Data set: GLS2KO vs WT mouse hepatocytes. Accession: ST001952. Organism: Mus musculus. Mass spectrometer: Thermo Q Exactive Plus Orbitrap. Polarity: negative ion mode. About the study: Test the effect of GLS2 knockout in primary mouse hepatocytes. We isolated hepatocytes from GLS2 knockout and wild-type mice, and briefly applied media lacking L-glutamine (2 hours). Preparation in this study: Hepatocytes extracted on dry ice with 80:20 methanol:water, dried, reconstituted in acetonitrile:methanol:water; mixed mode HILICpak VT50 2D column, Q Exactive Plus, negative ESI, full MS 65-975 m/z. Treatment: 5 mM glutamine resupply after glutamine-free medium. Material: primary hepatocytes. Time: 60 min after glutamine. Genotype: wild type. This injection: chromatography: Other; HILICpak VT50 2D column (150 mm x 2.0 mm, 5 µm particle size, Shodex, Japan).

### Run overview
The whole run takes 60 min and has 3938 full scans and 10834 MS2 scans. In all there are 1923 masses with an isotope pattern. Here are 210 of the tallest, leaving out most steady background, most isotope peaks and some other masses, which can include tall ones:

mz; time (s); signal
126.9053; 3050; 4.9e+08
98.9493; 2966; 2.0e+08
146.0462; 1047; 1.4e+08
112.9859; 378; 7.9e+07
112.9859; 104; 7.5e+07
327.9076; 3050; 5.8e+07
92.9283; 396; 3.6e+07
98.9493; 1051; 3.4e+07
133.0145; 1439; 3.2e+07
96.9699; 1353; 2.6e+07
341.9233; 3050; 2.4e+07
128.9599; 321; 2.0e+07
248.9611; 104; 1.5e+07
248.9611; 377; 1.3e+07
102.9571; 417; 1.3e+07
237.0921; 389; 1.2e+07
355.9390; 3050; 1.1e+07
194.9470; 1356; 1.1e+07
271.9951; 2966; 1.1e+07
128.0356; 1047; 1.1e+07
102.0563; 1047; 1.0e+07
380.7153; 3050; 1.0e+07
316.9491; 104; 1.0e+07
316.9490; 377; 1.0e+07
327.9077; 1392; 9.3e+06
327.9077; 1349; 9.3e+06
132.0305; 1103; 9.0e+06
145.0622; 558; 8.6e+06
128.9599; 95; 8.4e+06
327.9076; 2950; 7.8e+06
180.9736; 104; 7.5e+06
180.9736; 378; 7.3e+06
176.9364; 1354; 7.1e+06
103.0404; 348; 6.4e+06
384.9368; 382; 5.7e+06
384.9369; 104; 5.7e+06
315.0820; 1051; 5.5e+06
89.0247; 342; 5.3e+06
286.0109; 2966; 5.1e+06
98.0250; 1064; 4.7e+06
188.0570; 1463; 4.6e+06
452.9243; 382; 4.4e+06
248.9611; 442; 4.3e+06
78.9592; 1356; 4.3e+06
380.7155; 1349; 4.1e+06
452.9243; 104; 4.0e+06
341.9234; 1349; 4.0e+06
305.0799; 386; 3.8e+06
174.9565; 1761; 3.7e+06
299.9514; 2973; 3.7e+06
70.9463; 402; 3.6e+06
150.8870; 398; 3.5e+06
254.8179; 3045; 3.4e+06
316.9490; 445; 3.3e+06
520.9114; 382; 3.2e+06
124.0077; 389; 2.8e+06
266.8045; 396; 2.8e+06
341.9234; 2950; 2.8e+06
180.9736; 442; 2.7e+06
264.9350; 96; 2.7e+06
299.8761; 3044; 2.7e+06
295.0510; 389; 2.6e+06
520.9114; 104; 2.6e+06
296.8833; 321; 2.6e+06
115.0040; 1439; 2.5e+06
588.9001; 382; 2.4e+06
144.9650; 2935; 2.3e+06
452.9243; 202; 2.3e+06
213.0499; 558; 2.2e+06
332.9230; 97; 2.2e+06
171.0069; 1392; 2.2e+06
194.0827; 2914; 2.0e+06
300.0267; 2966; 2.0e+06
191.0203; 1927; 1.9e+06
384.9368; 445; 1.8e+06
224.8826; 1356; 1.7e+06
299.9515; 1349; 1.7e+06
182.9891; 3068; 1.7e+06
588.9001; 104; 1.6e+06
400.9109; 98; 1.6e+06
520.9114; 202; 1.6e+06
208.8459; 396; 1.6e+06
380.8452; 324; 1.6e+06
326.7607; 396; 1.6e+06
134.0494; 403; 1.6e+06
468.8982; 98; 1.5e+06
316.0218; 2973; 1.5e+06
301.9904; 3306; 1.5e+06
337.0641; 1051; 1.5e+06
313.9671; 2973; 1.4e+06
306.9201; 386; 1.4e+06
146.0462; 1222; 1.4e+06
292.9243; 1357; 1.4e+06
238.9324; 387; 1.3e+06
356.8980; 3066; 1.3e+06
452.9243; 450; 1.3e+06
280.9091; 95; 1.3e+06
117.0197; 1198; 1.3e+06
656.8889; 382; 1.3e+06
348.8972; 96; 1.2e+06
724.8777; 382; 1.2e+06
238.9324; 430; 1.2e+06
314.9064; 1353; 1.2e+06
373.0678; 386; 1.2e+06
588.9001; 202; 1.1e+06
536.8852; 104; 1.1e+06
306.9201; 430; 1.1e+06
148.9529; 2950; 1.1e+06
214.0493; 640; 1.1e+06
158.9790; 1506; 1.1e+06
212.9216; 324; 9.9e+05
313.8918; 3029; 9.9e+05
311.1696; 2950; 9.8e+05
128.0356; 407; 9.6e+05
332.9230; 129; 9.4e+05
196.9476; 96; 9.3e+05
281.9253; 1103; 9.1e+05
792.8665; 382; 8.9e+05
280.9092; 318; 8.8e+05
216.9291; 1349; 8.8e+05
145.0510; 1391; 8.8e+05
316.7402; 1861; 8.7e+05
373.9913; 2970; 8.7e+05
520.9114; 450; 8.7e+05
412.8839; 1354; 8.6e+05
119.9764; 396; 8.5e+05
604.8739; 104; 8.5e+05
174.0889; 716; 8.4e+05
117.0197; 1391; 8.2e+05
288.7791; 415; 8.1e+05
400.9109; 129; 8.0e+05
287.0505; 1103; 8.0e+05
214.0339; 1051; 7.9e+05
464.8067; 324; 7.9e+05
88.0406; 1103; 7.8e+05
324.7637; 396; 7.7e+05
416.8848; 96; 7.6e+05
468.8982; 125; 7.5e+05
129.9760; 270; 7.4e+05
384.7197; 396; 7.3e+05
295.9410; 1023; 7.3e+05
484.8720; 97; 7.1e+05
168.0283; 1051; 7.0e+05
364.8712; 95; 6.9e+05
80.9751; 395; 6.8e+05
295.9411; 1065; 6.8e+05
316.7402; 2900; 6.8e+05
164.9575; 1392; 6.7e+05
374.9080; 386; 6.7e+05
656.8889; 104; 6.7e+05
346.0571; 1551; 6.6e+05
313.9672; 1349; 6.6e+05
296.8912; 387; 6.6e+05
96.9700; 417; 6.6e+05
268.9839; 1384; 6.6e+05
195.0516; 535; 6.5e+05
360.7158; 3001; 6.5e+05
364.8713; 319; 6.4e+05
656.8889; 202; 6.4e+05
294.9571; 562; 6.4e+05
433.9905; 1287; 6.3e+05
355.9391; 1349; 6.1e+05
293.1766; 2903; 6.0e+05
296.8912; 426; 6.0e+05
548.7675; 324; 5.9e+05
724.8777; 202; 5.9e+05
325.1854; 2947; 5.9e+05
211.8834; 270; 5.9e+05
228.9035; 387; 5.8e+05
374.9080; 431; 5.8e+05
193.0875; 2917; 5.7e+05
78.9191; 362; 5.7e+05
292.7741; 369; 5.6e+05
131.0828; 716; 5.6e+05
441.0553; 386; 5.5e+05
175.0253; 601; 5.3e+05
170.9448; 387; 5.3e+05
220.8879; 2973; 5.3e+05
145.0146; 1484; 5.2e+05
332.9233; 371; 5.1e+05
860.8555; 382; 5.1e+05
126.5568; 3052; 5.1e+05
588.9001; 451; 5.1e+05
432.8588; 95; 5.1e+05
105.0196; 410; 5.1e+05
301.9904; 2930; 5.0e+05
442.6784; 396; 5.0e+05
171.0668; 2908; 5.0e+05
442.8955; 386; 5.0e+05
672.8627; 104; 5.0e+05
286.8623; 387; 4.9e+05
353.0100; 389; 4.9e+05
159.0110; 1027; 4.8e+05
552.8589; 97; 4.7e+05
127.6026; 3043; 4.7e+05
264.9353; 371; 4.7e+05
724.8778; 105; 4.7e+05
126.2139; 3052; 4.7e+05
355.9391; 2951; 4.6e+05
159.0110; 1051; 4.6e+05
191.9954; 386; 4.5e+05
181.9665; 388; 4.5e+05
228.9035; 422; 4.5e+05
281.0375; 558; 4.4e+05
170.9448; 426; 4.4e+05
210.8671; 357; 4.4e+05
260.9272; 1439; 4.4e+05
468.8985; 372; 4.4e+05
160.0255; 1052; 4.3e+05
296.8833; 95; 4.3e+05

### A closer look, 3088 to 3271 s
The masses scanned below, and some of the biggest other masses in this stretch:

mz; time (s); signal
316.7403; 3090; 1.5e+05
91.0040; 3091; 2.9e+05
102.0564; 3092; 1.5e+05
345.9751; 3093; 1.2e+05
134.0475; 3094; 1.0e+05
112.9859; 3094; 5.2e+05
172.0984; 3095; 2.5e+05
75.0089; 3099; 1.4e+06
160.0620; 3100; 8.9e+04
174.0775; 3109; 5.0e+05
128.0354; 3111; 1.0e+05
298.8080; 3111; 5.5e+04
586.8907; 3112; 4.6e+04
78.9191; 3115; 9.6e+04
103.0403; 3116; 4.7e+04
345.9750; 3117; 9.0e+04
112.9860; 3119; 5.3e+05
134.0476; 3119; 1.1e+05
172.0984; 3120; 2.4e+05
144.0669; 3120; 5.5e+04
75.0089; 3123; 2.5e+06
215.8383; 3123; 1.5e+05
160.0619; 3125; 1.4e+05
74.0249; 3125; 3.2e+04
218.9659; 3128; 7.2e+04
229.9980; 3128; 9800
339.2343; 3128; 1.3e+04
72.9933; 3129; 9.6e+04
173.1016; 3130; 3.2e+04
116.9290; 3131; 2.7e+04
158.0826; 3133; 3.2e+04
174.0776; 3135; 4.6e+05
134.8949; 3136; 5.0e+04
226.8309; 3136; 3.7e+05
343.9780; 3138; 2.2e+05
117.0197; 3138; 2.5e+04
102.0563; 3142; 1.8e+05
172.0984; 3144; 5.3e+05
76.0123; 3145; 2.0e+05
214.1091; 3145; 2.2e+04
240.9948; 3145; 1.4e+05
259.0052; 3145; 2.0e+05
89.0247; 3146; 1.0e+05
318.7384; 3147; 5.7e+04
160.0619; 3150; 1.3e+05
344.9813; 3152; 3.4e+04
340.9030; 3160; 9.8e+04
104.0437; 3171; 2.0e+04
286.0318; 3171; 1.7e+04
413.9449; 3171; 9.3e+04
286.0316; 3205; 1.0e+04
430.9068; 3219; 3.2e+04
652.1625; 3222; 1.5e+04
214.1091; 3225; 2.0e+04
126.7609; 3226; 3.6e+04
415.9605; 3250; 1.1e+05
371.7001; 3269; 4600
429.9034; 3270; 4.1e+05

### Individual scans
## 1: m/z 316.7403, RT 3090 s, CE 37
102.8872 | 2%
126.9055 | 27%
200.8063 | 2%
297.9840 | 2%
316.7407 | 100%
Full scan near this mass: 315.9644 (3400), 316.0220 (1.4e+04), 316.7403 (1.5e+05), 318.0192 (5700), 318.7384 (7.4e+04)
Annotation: Likely inorganic or metal-containing ion.

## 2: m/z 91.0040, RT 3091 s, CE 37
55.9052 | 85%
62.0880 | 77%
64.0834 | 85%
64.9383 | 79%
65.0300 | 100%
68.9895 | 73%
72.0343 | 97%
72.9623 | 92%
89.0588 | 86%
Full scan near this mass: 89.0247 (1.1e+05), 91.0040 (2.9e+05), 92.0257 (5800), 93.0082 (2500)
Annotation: Ion formula probably C2H3O4-. This ion alone may not settle the call. Much of the strong signal is not assigned to this ion.

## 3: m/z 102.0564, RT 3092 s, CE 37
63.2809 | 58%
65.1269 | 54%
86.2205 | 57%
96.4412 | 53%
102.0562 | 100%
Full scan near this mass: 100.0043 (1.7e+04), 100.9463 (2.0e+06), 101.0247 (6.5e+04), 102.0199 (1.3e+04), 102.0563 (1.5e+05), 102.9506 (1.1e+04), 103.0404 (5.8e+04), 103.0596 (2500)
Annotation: Composition C4H8NO2-; not identified further. This scan alone may not settle the call. Much of the strong signal is not assigned to this ion.

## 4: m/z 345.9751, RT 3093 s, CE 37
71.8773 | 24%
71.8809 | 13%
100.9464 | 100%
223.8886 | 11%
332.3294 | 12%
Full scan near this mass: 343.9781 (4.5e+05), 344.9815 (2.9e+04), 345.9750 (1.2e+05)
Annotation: Likely inorganic or metal-containing ion.

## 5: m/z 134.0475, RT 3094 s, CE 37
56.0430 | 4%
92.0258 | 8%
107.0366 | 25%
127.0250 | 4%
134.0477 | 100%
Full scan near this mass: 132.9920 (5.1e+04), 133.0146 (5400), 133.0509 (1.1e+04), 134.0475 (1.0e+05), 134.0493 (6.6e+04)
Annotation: Neutral losses: HCN to 107.0366. [M-H]- of C5H5N5, probably Adenine, Nc1nc[nH]c2ncnc1-2.
Structure candidates for C5H5N5 [M-H]-, most likely first:
Adenine, Nc1nc[nH]c2ncnc1-2: 0.76
1H-Pyrazolo[3,4-d]pyrimidin-4-amine, Nc1ncnc2[nH]ncc12: 0.06
not listed: 0.18

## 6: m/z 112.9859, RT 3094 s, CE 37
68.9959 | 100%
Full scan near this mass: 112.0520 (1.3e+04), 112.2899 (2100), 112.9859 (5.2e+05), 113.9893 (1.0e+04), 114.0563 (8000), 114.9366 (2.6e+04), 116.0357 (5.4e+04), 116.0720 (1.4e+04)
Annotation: Neutral losses: CO2 to 68.9959. Likely formula C2HF3O2 ([M-H]-, ion C2F3O2-). This scan alone may not settle the call.
Structure candidates for C2HF3O2 [M-H]-, most likely first:
Trifluoroacetic acid, O=C(O)C(F)(F)F: 0.43
2,2-difluoro-2-hydroxyacetyl fluoride, O=C(F)C(O)(F)F: 0.08
3,3,4-trifluorodioxetane, FC1OOC1(F)F: 0.03
not listed: 0.46

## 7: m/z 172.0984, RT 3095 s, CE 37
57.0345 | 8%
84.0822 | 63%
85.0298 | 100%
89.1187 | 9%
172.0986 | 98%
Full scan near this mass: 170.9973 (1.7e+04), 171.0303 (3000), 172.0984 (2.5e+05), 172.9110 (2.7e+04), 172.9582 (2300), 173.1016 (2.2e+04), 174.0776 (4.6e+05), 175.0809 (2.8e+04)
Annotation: Fragments: 85.0298 C4H5O2-, 84.0822 C5H10N-. Likely formula C8H15NO3 ([M-H]-, ion C8H14NO3-).
Structure candidates for C8H15NO3 [M-H]-, most likely first:
CC(C)(C(=O)O)N1CCOCC1: 0.32
not listed: 0.68

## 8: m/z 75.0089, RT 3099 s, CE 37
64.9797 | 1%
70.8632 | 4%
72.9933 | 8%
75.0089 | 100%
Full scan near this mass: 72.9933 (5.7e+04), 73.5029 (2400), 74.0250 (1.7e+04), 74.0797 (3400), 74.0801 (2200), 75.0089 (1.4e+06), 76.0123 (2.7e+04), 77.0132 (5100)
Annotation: Composition C2H3O3-; not identified further. This scan alone may not settle the call.

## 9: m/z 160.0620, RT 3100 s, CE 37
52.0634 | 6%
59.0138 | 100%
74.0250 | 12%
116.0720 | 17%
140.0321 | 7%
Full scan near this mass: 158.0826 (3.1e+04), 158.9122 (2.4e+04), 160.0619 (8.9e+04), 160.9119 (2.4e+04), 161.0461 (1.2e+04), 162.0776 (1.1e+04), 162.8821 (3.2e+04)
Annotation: Fragment formulas: 116.0720 C5H10NO2-, 74.0250 C2H4NO2-, 59.0138 C2H3O2-. Likely formula C6H11NO4 ([M-H]-, ion C6H10NO4-).

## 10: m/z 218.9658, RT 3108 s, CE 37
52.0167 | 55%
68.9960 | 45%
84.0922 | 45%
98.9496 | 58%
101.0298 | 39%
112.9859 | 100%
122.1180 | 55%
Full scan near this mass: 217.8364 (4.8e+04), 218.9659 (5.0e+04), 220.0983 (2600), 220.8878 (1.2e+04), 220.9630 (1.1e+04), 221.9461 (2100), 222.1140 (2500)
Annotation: Ion formula probably C3H2ClF6O2-. This ion alone may not settle the call. Much of the strong signal is not assigned to this ion.

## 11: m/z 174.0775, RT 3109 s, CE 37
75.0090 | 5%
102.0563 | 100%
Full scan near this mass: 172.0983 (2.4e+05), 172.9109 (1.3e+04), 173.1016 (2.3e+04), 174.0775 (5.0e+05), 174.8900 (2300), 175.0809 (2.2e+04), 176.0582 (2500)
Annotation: Likely formula C7H13NO4 ([M-H]-, ion C7H12NO4-).

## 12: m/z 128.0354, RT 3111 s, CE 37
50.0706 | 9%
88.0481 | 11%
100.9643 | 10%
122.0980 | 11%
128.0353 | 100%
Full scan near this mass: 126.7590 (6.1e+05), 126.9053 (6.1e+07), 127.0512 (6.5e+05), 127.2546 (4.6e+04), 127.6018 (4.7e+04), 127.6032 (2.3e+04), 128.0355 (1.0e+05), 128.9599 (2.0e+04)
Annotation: Ion formula probably C5H6NO3-.

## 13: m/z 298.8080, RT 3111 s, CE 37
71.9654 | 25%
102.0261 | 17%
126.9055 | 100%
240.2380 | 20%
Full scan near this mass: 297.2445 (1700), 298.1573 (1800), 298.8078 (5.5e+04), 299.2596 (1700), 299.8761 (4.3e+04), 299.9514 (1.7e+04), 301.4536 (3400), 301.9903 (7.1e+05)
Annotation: Likely inorganic or metal-containing ion.

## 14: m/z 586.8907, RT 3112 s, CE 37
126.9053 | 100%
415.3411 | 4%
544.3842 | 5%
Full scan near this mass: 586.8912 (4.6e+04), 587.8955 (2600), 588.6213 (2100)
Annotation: Likely inorganic or metal-containing ion.

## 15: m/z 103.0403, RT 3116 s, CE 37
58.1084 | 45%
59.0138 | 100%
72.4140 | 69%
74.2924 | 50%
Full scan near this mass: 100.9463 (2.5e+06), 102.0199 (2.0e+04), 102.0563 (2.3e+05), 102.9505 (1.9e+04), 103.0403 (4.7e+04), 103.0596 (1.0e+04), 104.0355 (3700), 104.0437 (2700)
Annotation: Composition C4H7O3-; not identified further. This scan alone may not settle the call.

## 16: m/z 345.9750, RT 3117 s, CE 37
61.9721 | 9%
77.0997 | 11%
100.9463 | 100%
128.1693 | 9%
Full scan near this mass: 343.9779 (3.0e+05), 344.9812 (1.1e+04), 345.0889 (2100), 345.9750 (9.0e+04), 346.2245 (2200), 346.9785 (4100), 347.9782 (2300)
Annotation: Likely inorganic or metal-containing ion.

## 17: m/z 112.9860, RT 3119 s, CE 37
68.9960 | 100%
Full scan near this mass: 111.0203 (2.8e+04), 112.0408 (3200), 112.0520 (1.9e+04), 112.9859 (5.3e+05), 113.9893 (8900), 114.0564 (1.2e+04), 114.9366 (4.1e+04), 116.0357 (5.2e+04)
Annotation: Neutral losses: CO2 to 68.9960. [M-H]- of C2HF3O2, probably Trifluoroacetic acid, O=C(O)C(F)(F)F. This scan alone may not settle the call.
Structure candidates for C2HF3O2 [M-H]-, most likely first:
Trifluoroacetic acid, O=C(O)C(F)(F)F: 0.77
not listed: 0.23

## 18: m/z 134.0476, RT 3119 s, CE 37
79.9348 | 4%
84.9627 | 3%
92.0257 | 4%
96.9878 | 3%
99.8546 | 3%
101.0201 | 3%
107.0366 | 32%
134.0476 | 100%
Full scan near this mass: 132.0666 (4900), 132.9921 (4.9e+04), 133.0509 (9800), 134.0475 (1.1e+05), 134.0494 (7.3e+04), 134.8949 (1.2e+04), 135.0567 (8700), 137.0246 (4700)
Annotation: Neutral losses: HCN to 107.0366. Peaks explained: 107.0366 C4H3N4-, 92.0257 C4H2N3-. Tentatively Adenine, Nc1nc[nH]c2ncnc1-2 (C5H5N5, [M-H]-). Class: Imidazopyrimidines.
Structure candidates for C5H5N5 [M-H]-, most likely first:
Adenine, Nc1nc[nH]c2ncnc1-2: 0.69
1H-Pyrazolo[3,4-d]pyrimidin-4-amine, Nc1ncnc2[nH]ncc12: 0.04
1,6-dihydroimidazo[4,5-e][1,2,4]triazepine, C1=NNC=Nc2nc[nH]c21: 0.03
not listed: 0.24

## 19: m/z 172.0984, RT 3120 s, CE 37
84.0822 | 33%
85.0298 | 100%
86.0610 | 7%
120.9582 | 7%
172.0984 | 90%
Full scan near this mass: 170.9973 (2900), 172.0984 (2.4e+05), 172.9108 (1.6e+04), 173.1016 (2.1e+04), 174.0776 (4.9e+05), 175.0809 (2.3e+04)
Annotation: Assigned ions: 85.0298 C4H5O2-, 84.0822 C5H10N-. Likely formula C8H15NO3 ([M-H]-, ion C8H14NO3-).
Structure candidates for C8H15NO3 [M-H]-, most likely first:
CC(C)(C(=O)O)N1CCOCC1: 0.33
not listed: 0.67

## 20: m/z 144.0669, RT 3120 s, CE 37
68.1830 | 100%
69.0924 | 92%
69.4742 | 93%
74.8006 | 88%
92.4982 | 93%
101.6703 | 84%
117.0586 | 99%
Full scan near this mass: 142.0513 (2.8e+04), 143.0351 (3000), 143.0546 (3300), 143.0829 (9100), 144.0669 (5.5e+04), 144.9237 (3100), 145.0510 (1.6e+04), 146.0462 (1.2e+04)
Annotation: Composition C6H10NO3-; not identified further. This scan alone may not settle the call. Much of the strong signal is not assigned to this ion.

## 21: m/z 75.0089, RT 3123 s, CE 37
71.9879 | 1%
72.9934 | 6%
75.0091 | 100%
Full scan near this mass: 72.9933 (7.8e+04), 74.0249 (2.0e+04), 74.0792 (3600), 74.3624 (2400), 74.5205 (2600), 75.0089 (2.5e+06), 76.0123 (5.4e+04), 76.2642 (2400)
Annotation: Composition C2H3O3-; not identified further. May be an in-source fragment.

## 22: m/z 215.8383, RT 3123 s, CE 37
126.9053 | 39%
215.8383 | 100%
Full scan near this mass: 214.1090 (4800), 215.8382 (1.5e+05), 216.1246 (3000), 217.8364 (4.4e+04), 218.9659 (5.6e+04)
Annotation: Likely inorganic or metal-containing ion.

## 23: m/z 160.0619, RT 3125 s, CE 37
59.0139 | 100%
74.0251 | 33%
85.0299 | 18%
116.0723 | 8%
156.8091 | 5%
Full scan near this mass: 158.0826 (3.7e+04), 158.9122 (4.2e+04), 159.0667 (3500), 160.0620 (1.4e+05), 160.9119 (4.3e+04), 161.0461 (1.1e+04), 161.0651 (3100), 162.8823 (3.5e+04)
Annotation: Assigned ions: 116.0723 C5H10NO2-, 85.0299 C4H5O2-, 74.0251 C2H4NO2-, 59.0139 C2H3O2-. Likely formula C6H11NO4 ([M-H]-, ion C6H10NO4-).
Structure candidates for C6H11NO4 [M-H]-, most likely first:
4-[acetyl(hydroxy)amino]butanoic acid, CC(=O)N(O)CCCC(=O)O: 0.26
not listed: 0.74

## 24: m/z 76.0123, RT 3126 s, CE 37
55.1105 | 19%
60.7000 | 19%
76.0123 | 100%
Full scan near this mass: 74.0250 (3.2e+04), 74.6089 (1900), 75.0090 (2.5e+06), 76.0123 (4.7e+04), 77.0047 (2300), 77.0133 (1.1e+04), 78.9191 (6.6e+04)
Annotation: Composition C2H3O3-; not identified further. The selected precursor is its M+1 isotope peak.

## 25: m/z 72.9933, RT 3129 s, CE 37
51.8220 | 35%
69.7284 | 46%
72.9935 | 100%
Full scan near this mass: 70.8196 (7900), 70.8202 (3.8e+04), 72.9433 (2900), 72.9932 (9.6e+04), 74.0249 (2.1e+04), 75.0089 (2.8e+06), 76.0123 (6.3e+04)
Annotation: Composition C2HO3-; not identified further. May be an in-source fragment.

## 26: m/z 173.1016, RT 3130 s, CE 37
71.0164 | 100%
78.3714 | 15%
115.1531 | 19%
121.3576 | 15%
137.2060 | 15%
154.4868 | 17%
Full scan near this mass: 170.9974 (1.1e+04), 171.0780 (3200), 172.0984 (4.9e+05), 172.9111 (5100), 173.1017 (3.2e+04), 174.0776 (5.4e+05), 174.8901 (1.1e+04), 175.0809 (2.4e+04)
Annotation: Ion formula probably C8H14NO3-. The selected precursor is its M+1 isotope peak.

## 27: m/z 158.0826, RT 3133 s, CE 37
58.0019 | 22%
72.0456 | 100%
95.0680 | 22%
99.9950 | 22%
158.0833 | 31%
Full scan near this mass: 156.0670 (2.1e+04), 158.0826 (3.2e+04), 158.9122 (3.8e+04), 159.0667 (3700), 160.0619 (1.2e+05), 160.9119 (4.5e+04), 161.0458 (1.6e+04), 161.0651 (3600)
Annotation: Likely formula C7H13NO3 ([M-H]-, ion C7H12NO3-).

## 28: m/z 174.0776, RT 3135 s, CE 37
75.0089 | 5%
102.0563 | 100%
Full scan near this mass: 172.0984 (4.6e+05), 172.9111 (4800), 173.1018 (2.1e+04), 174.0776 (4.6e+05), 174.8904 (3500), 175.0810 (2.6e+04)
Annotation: Peaks explained: 102.0563 C4H8NO2-, 75.0089 C2H3O3-. Likely formula C7H13NO4 ([M-H]-, ion C7H12NO4-).

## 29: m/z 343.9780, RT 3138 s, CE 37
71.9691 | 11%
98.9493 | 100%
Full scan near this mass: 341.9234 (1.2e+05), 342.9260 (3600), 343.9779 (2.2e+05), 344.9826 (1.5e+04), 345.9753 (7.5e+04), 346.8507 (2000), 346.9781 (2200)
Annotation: Likely inorganic or metal-containing ion.

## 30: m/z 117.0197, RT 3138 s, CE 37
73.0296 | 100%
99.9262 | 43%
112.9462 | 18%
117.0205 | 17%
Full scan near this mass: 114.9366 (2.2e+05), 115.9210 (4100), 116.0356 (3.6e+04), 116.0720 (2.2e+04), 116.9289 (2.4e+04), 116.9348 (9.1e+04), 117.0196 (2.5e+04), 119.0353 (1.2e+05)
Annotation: Composition C4H5O4-; not identified further.

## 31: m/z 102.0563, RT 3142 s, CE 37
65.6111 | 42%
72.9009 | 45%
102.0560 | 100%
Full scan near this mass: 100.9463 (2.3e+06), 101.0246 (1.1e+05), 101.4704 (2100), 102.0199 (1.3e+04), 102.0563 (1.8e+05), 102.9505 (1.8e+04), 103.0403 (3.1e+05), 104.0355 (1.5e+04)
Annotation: Composition C4H8NO2-; not identified further. This scan alone may not settle the call.

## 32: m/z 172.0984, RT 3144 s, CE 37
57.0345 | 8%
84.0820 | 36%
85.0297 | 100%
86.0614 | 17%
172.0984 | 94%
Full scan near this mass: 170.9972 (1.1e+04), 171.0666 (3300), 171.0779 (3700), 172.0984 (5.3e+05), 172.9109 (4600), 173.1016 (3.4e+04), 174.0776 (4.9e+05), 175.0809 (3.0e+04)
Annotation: Fragment formulas: 86.0614 C4H8NO-, 85.0297 C4H5O2-, 84.0820 C5H10N-. Likely formula C8H15NO3 ([M-H]-, ion C8H14NO3-).
Structure candidates for C8H15NO3 [M-H]-, most likely first:
CC(C)(C(=O)O)N1CCOCC1: 0.33
not listed: 0.67

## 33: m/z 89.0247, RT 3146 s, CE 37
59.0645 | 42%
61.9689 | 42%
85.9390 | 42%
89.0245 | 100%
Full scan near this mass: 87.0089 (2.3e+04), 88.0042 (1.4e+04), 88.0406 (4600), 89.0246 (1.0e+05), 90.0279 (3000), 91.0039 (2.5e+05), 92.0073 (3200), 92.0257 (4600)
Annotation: Composition C3H5O3-; not identified further. Much of the strong signal is not assigned to this ion.

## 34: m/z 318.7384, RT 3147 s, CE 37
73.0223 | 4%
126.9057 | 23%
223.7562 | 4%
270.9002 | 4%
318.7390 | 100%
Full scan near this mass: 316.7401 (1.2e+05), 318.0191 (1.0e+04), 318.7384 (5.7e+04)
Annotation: Likely inorganic or metal-containing ion.

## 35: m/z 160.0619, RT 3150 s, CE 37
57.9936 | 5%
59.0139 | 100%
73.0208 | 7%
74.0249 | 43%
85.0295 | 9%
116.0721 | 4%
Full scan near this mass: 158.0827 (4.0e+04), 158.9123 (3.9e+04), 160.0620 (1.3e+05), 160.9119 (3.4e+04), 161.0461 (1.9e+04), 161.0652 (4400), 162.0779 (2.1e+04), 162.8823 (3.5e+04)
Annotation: Assigned ions: 85.0295 C4H5O2-, 74.0249 C2H4NO2-, 59.0139 C2H3O2-. Composition C6H10NO4-; not identified further.

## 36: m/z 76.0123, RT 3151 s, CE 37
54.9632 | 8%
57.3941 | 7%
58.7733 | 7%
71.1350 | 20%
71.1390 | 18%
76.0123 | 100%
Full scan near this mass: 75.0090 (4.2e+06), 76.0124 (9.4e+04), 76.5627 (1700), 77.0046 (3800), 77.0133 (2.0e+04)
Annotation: Composition C2H3O3-; not identified further. The selected precursor is its M+1 isotope peak.

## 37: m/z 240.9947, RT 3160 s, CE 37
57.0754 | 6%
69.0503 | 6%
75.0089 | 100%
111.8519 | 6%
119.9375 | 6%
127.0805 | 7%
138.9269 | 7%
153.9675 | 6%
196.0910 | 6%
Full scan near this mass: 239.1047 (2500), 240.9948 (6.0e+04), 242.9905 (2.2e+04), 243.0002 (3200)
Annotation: Ranked ion formulas (unconfirmed): C6H10O6PS- 0.59. The first would be C6H11O6PS as [M-H]-. Under C6H10O6PS-: peaks explained: 138.9269 CO4PS-, 75.0089 C2H3O3-. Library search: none.

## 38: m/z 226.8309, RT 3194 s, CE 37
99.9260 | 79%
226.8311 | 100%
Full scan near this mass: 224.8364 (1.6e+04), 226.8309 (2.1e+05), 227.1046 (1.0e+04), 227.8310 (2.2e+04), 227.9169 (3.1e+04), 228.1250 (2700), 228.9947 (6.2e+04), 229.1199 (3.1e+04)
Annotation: Likely inorganic or metal-containing ion.

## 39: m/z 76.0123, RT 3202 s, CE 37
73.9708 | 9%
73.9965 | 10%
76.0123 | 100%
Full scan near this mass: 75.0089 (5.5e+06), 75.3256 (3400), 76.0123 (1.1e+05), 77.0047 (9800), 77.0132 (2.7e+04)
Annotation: Composition C2H3O3-; not identified further. The selected precursor is its M+1 isotope peak.

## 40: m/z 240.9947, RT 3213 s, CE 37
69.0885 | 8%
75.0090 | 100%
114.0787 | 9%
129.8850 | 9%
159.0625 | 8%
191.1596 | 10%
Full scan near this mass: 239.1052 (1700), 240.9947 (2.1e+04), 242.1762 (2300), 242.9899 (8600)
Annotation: Ranked ion formulas (unconfirmed): C6H10O6PS- 0.25. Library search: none.

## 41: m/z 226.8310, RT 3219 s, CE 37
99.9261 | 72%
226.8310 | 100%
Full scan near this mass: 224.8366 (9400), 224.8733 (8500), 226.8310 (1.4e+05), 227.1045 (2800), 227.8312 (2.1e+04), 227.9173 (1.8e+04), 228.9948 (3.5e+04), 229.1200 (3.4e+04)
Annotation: Likely inorganic or metal-containing ion.

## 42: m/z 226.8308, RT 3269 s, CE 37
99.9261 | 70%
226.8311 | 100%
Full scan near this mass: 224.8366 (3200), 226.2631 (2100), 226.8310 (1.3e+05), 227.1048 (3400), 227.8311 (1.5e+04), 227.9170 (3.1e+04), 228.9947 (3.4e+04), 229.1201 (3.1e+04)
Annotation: Likely inorganic or metal-containing ion.

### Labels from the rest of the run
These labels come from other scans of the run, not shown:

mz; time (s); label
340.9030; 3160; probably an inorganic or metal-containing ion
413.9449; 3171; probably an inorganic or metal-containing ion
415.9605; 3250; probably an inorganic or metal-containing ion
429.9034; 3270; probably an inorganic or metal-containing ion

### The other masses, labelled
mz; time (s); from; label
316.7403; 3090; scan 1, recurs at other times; probably an inorganic or metal-containing ion (perhaps background, or a peak's tail)
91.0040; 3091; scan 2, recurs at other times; tentatively C2H3O4- (the spectrum may be mixed) (perhaps background, or a peak's tail)
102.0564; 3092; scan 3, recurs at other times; probably C4H8NO2- (the spectrum may be mixed) (perhaps background, or a peak's tail)
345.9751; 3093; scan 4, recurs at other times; probably an inorganic or metal-containing ion (perhaps background, or a peak's tail)
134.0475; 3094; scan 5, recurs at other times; likely Adenine, C5H5N5 [M-H]- (perhaps background, or a peak's tail)
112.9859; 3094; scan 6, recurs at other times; probably C2HF3O2 [M-H]- (perhaps background, or a peak's tail)
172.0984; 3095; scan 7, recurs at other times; probably C8H15NO3 [M-H]- (perhaps background, or a peak's tail)
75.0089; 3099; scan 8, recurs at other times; probably C2H3O3- (perhaps background, or a peak's tail)
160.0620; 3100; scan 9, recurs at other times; probably C6H11NO4 [M-H]- (perhaps background, or a peak's tail)
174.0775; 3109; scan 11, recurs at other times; probably C7H13NO4 [M-H]- (perhaps background, or a peak's tail)
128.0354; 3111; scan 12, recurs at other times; tentatively C5H6NO3- (perhaps background, or a peak's tail)
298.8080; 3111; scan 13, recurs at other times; probably an inorganic or metal-containing ion (perhaps background, or a peak's tail)
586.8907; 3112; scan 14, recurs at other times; probably an inorganic or metal-containing ion (perhaps background, or a peak's tail)
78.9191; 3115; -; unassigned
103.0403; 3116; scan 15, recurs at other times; probably C4H7O3- (perhaps background, or a peak's tail)
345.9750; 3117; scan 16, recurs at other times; probably an inorganic or metal-containing ion (perhaps background, or a peak's tail)
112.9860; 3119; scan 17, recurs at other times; likely Trifluoroacetic acid, C2HF3O2 [M-H]-, usually a lab contaminant (perhaps background, or a peak's tail)
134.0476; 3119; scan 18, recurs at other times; tentatively Adenine, C5H5N5 [M-H]- (perhaps background, or a peak's tail)
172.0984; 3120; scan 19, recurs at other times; probably C8H15NO3 [M-H]- (perhaps background, or a peak's tail)
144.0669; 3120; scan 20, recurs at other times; probably C6H10NO3- (the spectrum may be mixed) (perhaps background, or a peak's tail)
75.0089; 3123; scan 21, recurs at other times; probably C2H3O3- (perhaps background, or a peak's tail)
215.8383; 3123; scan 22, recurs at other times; probably an inorganic or metal-containing ion (perhaps background, or a peak's tail)
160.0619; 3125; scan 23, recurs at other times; probably C6H11NO4 [M-H]- (perhaps background, or a peak's tail)
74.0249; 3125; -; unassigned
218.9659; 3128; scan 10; tentatively C3H2ClF6O2- (the spectrum may be mixed)
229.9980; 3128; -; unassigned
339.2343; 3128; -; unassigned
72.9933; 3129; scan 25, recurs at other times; probably C2HO3- (perhaps background, or a peak's tail)
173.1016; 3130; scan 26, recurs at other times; perhaps an isotope peak of C8H14NO3- (perhaps background, or a peak's tail)
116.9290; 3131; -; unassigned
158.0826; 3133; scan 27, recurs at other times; probably C7H13NO3 [M-H]- (perhaps background, or a peak's tail)
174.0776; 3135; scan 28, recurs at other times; probably C7H13NO4 [M-H]- (perhaps background, or a peak's tail)
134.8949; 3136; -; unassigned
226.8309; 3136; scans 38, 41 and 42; probably an inorganic or metal-containing ion
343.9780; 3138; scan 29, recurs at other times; probably an inorganic or metal-containing ion (perhaps background, or a peak's tail)
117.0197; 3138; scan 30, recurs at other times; C4H5O4- (perhaps background, or a peak's tail)
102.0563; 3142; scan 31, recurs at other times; probably C4H8NO2- (perhaps background, or a peak's tail)
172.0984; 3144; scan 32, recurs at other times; probably C8H15NO3 [M-H]- (perhaps background, or a peak's tail)
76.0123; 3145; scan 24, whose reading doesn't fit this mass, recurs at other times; unassigned (perhaps background, or a peak's tail)
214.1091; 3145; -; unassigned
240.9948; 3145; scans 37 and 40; unassigned
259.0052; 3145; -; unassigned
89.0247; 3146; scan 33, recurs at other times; probably C3H5O3- (the spectrum may be mixed) (perhaps background, or a peak's tail)
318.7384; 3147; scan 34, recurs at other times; probably an inorganic or metal-containing ion (perhaps background, or a peak's tail)
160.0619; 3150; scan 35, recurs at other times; C6H10NO4- (perhaps background, or a peak's tail)
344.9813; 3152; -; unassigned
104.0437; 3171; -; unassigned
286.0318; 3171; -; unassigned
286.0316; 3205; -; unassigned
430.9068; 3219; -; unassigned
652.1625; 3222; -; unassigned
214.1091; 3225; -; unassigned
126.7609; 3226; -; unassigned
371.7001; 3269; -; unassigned